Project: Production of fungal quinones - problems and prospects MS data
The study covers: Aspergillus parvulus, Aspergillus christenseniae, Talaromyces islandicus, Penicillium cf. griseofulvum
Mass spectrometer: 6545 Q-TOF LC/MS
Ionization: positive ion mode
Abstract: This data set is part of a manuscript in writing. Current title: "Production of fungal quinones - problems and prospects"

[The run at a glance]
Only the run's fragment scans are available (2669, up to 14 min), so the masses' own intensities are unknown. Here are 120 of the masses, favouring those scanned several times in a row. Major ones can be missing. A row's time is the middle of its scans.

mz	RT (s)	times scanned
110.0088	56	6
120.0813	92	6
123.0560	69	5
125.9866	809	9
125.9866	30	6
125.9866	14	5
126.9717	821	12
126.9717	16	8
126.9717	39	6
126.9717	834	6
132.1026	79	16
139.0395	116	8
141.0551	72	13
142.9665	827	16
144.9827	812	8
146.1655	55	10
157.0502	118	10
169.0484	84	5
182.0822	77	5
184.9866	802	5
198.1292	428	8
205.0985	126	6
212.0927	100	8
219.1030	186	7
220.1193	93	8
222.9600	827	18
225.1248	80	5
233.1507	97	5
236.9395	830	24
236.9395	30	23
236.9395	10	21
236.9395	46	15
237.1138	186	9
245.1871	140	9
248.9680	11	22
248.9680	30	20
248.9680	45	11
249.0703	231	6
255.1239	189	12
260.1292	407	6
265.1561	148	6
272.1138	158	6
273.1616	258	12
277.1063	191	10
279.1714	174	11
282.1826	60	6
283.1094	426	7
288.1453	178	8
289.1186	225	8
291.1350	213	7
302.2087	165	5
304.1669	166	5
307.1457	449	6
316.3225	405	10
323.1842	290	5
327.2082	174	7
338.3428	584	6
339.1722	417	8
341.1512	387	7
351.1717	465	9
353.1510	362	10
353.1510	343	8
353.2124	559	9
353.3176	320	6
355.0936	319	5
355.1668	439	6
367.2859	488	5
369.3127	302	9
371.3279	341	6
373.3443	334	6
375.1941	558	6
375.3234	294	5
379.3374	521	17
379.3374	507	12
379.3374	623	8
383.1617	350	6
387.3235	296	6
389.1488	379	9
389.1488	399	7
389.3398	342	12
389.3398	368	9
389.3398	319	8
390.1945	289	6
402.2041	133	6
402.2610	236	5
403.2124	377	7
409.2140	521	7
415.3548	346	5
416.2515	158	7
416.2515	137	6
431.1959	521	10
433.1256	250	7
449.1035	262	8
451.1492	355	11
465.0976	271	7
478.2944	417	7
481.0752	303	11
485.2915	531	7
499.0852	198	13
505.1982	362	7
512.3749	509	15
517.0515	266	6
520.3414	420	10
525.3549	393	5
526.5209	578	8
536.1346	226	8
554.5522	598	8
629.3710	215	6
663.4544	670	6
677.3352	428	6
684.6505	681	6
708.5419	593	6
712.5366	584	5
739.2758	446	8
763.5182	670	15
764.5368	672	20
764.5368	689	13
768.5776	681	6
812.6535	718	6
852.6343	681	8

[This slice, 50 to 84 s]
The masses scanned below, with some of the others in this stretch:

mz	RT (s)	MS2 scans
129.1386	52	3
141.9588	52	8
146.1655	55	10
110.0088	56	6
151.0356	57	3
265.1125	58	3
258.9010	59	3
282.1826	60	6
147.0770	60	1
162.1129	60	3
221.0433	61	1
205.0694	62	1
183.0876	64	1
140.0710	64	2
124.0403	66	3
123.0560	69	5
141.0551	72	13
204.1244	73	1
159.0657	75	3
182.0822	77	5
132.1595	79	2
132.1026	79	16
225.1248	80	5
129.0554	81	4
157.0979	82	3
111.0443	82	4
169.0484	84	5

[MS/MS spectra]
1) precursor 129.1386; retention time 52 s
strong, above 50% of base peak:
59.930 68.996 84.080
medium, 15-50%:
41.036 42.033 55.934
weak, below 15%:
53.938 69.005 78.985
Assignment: Composition C7H17N2+; not identified further. This scan alone may not settle the call. Much of the strong signal is not assigned to this ion.

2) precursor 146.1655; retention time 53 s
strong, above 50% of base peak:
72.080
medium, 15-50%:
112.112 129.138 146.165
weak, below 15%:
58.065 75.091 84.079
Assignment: Putatively spermidine (C7H19N3, [M+H]+): NCCCCNCCCN. Compound class: Organic nitrogen compounds > Organonitrogen compounds.
Fragment ions: 146.165: C7H20N3+ precursor; 129.138: C7H17N2+; 75.091: C3H11N2+; 72.080: C4H10N+; 58.065: C3H8N+

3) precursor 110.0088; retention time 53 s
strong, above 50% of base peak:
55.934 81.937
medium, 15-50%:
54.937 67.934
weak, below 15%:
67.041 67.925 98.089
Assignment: Reads as inorganic or metal-containing ion. (p = 0.80)

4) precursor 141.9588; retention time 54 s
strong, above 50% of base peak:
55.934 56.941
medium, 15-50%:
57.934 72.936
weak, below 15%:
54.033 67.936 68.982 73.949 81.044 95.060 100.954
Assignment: Reads as inorganic or metal-containing ion. (p = 0.80)

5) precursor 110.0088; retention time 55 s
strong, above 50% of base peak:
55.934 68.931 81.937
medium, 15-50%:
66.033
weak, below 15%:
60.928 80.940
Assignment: Reads as inorganic or metal-containing ion. (p = 0.80)

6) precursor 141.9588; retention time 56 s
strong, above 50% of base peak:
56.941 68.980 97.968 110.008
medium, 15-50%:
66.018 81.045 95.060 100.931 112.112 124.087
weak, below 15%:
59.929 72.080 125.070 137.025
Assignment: Reads as inorganic or metal-containing ion. This scan alone may not settle the call. (p = 0.78)

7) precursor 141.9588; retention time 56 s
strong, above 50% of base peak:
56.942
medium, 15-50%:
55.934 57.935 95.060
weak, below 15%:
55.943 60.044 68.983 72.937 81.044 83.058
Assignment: Reads as inorganic or metal-containing ion. (p = 0.80)

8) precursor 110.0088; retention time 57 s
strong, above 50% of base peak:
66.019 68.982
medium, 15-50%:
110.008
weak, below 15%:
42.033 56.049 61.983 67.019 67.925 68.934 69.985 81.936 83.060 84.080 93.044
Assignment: Best ion formula, uncertain: CH4NO5+. This scan alone may not settle the call. Much of the strong signal is not assigned to this ion.

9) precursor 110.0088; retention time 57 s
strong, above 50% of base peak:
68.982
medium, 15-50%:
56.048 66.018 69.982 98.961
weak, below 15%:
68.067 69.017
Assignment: Best ion formula, uncertain: CH4NO5+. Much of the strong signal is not assigned to this ion.

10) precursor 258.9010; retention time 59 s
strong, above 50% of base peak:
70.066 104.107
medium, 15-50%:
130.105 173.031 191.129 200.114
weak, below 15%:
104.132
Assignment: No annotation.

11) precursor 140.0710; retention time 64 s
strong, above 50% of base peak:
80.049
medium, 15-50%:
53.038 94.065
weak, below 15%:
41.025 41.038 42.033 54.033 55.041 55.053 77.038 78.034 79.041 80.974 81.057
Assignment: Likely formula C7H9NO2 ([M+H]+, ion C7H10NO2+). (p = 0.84).
Fragment ions: 94.065: C6H8N+; 80.049: C5H6N+; 78.034: C5H4N+; 77.038: C6H5+; 54.033: C3H4N+; 53.038: C4H5+; 42.033: C2H4N+

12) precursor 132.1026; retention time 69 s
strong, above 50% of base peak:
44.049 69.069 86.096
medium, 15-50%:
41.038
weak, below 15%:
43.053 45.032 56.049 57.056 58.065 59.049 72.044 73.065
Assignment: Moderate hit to Isoleucine, CCC(C)C(N)C(=O)O; C6H13NO2 as [M+H]+. The formula is firmer than the structure. Ambiguous: Norleucine (CCCCC(N)C(=O)O) fits too. Belongs to Carboxylic acids and derivatives.
Fragment ions: 86.096: C5H12N+; 73.065: C4H9O+; 69.069: C5H9+; 58.065: C3H8N+; 56.049: C3H6N+; 45.032: C2H5O+; 44.049: C2H6N+; 41.038: C3H5+

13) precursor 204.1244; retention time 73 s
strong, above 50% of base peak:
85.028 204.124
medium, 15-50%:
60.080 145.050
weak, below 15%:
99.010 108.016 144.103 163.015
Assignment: Composition C9H18NO4+; not identified further. (p = 1.00). Likely class: Carboxylic acids and derivatives.
Fragment ions: 204.124: C9H18NO4+ precursor; 145.050: C6H9O4+; 144.103: C7H14NO2+; 85.028: C4H5O2+; 60.080: C3H10N+

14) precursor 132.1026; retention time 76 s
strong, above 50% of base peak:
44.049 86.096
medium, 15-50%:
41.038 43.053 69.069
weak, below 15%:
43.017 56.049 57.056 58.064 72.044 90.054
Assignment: [M+H]+ of C6H13NO2; a weak lead is Isoleucine, CCC(C)C(N)C(=O)O or something close to it. (p = 0.66). Likely class: Carboxylic acids and derivatives.
Fragment ions: 86.096: C5H12N+; 69.069: C5H9+; 44.049: C2H6N+; 43.053: C3H7+; 41.038: C3H5+

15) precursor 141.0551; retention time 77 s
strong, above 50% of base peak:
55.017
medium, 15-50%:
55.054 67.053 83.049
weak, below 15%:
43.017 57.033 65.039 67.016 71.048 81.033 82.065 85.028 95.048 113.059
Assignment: Composition C7H9O3+; not identified further. (p = 1.00).
Fragment ions: 113.059: C6H9O2+; 83.049: C5H7O+; 81.033: C5H5O+; 67.053: C5H7+; 57.033: C3H5O+; 55.054: C4H7+; 55.017: C3H3O+; 43.017: C2H3O+

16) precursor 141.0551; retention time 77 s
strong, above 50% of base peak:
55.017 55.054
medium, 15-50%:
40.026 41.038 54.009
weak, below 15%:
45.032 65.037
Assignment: Likely formula C7H8O3 ([M+H]+, ion C7H9O3+). (p = 0.80).
Fragment ions: 55.054: C4H7+; 55.017: C3H3O+; 41.038: C3H5+
Structure candidates for C7H8O3 [M+H]+, most likely first: 4-hydroxybut-2-ynyl prop-2-enoate, C=CC(=O)OCC#CCO: 8%; 3-prop-2-enoyloxolan-2-one, C=CC(=O)C1CCOC1=O: 3%; none of these: 89%

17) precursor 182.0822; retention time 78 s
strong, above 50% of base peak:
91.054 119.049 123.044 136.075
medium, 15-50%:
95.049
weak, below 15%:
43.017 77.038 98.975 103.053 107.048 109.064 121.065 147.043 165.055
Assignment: Neutral formula C9H11NO3 ([M+H]+); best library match Tyrosine, SMILES NC(Cc1ccc(O)cc1)C(=O)O. (Organic acids and derivatives > Carboxylic acids and derivatives).
Fragment ions: 165.055: C9H9O3+; 147.043: C9H7O2+; 136.075: C8H10NO+ tyrosine immonium; 123.044: C7H7O2+; 121.065: C8H9O+; 119.049: C8H7O+; 109.064: C7H9O+; 107.048: C7H7O+ hydroxybenzyl; 103.053: C8H7+; 95.049: C6H7O+; 91.054: C7H7+ benzyl/tropylium; 77.038: C6H5+ phenyl

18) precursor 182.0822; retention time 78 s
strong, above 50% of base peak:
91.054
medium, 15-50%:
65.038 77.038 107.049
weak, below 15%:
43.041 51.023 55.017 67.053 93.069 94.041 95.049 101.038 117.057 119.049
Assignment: Composition C9H12NO3+; not identified further. (p = 1.00).
Fragment ions: 119.049: C8H7O+; 107.049: C7H7O+; 95.049: C6H7O+; 91.054: C7H7+; 77.038: C6H5+; 65.038: C5H5+; 55.017: C3H3O+; 51.023: C4H3+

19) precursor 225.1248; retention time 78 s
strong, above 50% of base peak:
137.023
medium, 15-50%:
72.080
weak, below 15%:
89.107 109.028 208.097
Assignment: Likely formula C11H16N2O3 ([M+H]+, ion C11H17N2O3+). (p = 1.00). Likely class: Benzene and substituted derivatives.
Fragment ions: 208.097: C11H14NO3+; 137.023: C7H5O3+; 89.107: C4H13N2+; 72.080: C4H10N+
Structure candidates for C11H16N2O3 [M+H]+, most likely first: N-(4-aminobutyl)-2,5-dihydroxybenzamide, NCCCCNC(=O)c1cc(O)ccc1O: 46%; Aminochelin, NCCCCNC(=O)c1cccc(O)c1O: 10%; N-(1-aminobutyl)-2,3-dihydroxybenzamide, CCCC(N)NC(=O)c1cccc(O)c1O: 7%; none of these: 37%

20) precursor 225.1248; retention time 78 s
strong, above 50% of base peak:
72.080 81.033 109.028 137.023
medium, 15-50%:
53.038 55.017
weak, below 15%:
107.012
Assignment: Likely formula C11H16N2O3 ([M+H]+, ion C11H17N2O3+). (p = 0.99). Likely class: Benzene and substituted derivatives.
Fragment ions: 137.023: C7H5O3+; 109.028: C6H5O2+; 81.033: C5H5O+; 72.080: C4H10N+; 55.017: C3H3O+; 53.038: C4H5+
Structure candidates for C11H16N2O3 [M+H]+, most likely first: N-(4-aminobutyl)-2,5-dihydroxybenzamide, NCCCCNC(=O)c1cc(O)ccc1O: 17%; Aminochelin, NCCCCNC(=O)c1cccc(O)c1O: 13%; N-(1-aminobutyl)-2,3-dihydroxybenzamide, CCCC(N)NC(=O)c1cccc(O)c1O: 3%; none of these: 67%

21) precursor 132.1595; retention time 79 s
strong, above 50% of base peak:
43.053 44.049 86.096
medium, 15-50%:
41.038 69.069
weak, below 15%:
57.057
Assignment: No annotation.

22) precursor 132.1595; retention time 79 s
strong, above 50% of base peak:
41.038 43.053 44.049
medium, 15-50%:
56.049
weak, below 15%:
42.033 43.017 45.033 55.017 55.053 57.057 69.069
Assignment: No annotation.

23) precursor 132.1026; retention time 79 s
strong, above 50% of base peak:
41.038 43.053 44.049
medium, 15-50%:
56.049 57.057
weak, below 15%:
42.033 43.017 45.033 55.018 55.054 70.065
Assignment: Likely formula C6H13NO2 ([M+H]+, ion C6H14NO2+). (p = 1.00). Likely class: Carboxylic acids and derivatives.
Fragment ions: 56.049: C3H6N+; 55.054: C4H7+; 45.033: C2H5O+; 44.049: C2H6N+; 43.053: C3H7+; 42.033: C2H4N+; 41.038: C3H5+
Structure candidates for C6H13NO2 [M+H]+, most likely first: Leucine, CC(C)CC(N)C(=O)O: 40%; Isoleucine, CCC(C)C(N)C(=O)O: 20%; none of these: 40%

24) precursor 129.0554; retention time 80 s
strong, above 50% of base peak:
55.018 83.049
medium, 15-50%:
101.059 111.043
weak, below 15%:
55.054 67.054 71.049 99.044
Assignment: Likely formula C6H8O3 ([M+H]+, ion C6H9O3+). (p = 0.94).
Fragment ions: 111.043: C6H7O2+; 101.059: C5H9O2+; 83.049: C5H7O+; 67.054: C5H7+; 55.054: C4H7+; 55.018: C3H3O+
Structure candidates for C6H8O3 [M+H]+, most likely first: oxepane-2,5-dione, O=C1CCOC(=O)CC1: 26%; 1-(dioxolan-4-yl)prop-2-en-1-one, C=CC(=O)C1COOC1: 11%; 2,3-dihydroxycyclohex-2-en-1-one, O=C1CCCC(O)=C1O: 4%; none of these: 59%

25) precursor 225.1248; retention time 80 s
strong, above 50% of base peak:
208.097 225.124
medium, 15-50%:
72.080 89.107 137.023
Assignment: Likely formula C11H16N2O3 ([M+H]+, ion C11H17N2O3+). (p = 0.94). Likely class: Benzene and substituted derivatives.
Fragment ions: 225.124: C11H17N2O3+ precursor; 208.097: C11H14NO3+; 137.023: C7H5O3+; 89.107: C4H13N2+; 72.080: C4H10N+
Structure candidates for C11H16N2O3 [M+H]+, most likely first: N-(4-aminobutyl)-3,4-dihydroxybenzamide, NCCCCNC(=O)c1ccc(O)c(O)c1: 38%; Aminochelin, NCCCCNC(=O)c1cccc(O)c1O: 20%; N-(4-aminobutyl)-2,4-dihydroxybenzamide, NCCCCNC(=O)c1ccc(O)cc1O (in silico): 4%; none of these: 38%

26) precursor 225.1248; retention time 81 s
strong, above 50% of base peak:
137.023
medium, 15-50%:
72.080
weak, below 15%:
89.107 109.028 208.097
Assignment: Likely formula C11H16N2O3 ([M+H]+, ion C11H17N2O3+). (p = 1.00). Likely class: Benzene and substituted derivatives.
Fragment ions: 208.097: C11H14NO3+; 137.023: C7H5O3+; 89.107: C4H13N2+; 72.080: C4H10N+
Structure candidates for C11H16N2O3 [M+H]+, most likely first: N-(4-aminobutyl)-2,5-dihydroxybenzamide, NCCCCNC(=O)c1cc(O)ccc1O: 46%; Aminochelin, NCCCCNC(=O)c1cccc(O)c1O: 10%; N-(1-aminobutyl)-2,3-dihydroxybenzamide, CCCC(N)NC(=O)c1cccc(O)c1O: 7%; none of these: 37%

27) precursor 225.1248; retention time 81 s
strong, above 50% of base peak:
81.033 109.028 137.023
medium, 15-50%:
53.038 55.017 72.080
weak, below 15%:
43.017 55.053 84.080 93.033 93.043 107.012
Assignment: Likely formula C11H16N2O3 ([M+H]+, ion C11H17N2O3+). (p = 0.99). Likely class: Benzene and substituted derivatives.
Fragment ions: 137.023: C7H5O3+; 109.028: C6H5O2+; 81.033: C5H5O+; 72.080: C4H10N+; 55.017: C3H3O+; 53.038: C4H5+; 43.017: C2H3O+
Structure candidates for C11H16N2O3 [M+H]+, most likely first: N-(4-aminobutyl)-2,5-dihydroxybenzamide, NCCCCNC(=O)c1cc(O)ccc1O: 17%; Aminochelin, NCCCCNC(=O)c1cccc(O)c1O: 13%; N-(1-aminobutyl)-2,3-dihydroxybenzamide, CCCC(N)NC(=O)c1cccc(O)c1O: 3%; none of these: 67%

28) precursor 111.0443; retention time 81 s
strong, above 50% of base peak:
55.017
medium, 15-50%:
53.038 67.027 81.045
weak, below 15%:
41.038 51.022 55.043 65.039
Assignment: Composition C6H7O2+; not identified further. (p = 1.00).
Fragment ions: 65.039: C5H5+; 55.017: C3H3O+; 53.038: C4H5+; 51.022: C4H3+; 41.038: C3H5+

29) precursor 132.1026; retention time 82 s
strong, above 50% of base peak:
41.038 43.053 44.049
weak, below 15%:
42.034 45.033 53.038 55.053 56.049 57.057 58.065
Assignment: Likely formula C6H13NO2 ([M+H]+, ion C6H14NO2+). (p = 1.00). Likely class: Carboxylic acids and derivatives.
Fragment ions: 56.049: C3H6N+; 45.033: C2H5O+; 44.049: C2H6N+; 43.053: C3H7+; 42.034: C2H4N+; 41.038: C3H5+
Structure candidates for C6H13NO2 [M+H]+, most likely first: Leucine, CC(C)CC(N)C(=O)O: 40%; Isoleucine, CCC(C)C(N)C(=O)O: 20%; none of these: 40%

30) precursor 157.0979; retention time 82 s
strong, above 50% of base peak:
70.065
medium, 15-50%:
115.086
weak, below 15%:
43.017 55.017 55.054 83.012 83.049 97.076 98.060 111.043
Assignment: Likely formula C7H12N2O2 ([M+H]+, ion C7H13N2O2+). (p = 0.98).
Fragment ions: 115.086: C5H11N2O+; 111.043: C6H7O2+; 97.076: C5H9N2+; 83.012: C4H3O2+; 70.065: C4H8N+; 55.054: C4H7+
Structure candidates for C7H12N2O2 [M+H]+, most likely first: CC(=O)NC1CCCNC1=O: 42%; N-(1-formylpyrrolidin-2-yl)acetamide, CC(=O)NC1CCCN1C=O: 7%; none of these: 51%

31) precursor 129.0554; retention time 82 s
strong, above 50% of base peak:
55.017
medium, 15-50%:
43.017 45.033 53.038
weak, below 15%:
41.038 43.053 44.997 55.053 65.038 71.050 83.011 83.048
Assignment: Composition C6H9O3+; not identified further. (p = 1.00).
Fragment ions: 71.050: C4H7O+; 65.038: C5H5+; 55.053: C4H7+; 55.017: C3H3O+; 53.038: C4H5+; 45.033: C2H5O+; 43.017: C2H3O+; 41.038: C3H5+

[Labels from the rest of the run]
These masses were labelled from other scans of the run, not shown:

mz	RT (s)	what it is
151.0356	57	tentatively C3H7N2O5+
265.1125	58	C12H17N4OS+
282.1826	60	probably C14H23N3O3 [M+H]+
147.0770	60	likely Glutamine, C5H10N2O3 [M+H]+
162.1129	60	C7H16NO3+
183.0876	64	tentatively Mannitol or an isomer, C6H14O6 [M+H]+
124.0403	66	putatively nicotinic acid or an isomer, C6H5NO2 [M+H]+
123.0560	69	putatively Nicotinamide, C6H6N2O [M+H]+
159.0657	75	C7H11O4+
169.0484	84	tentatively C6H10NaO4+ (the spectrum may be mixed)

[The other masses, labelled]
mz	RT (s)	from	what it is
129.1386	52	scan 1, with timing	probably [M+H-NH3]+ of the molecule that gives 146.1655 (putatively spermidine)
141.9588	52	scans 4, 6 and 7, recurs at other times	probably an inorganic or metal-containing ion (perhaps background, or a peak's tail)
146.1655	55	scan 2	putatively spermidine, C7H19N3 [M+H]+
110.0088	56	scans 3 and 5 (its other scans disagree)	probably an inorganic or metal-containing ion
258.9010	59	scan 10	unknown
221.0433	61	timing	probably [M+K]+ of the molecule that gives 183.0876 (tentatively Mannitol or an isomer)
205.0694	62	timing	probably [M+Na]+ of the molecule that gives 183.0876 (tentatively Mannitol or an isomer)
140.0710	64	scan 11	probably C7H9NO2 [M+H]+
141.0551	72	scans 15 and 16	probably C7H8O3 [M+H]+
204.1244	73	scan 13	C9H18NO4+
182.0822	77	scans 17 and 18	putatively Tyrosine, C9H11NO3 [M+H]+
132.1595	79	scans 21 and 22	unknown
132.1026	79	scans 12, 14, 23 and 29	tentatively Isoleucine or an isomer, C6H13NO2 [M+H]+
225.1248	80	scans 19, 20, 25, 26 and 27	probably C11H16N2O3 [M+H]+
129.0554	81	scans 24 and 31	probably C6H8O3 [M+H]+
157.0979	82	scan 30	probably C7H12N2O2 [M+H]+
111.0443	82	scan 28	C6H7O2+

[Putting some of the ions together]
- At 55 s, 2 masses probably come from one molecule, putatively spermidine (C7H19N3): 146.1655 [M+H]+ and 129.1386 [M+H-NH3]+.
- At 64 s, 3 masses probably come from one molecule, tentatively Mannitol or an isomer (C6H14O6): 183.0876 [M+H]+, 205.0694 [M+Na]+ and 221.0433 [M+K]+.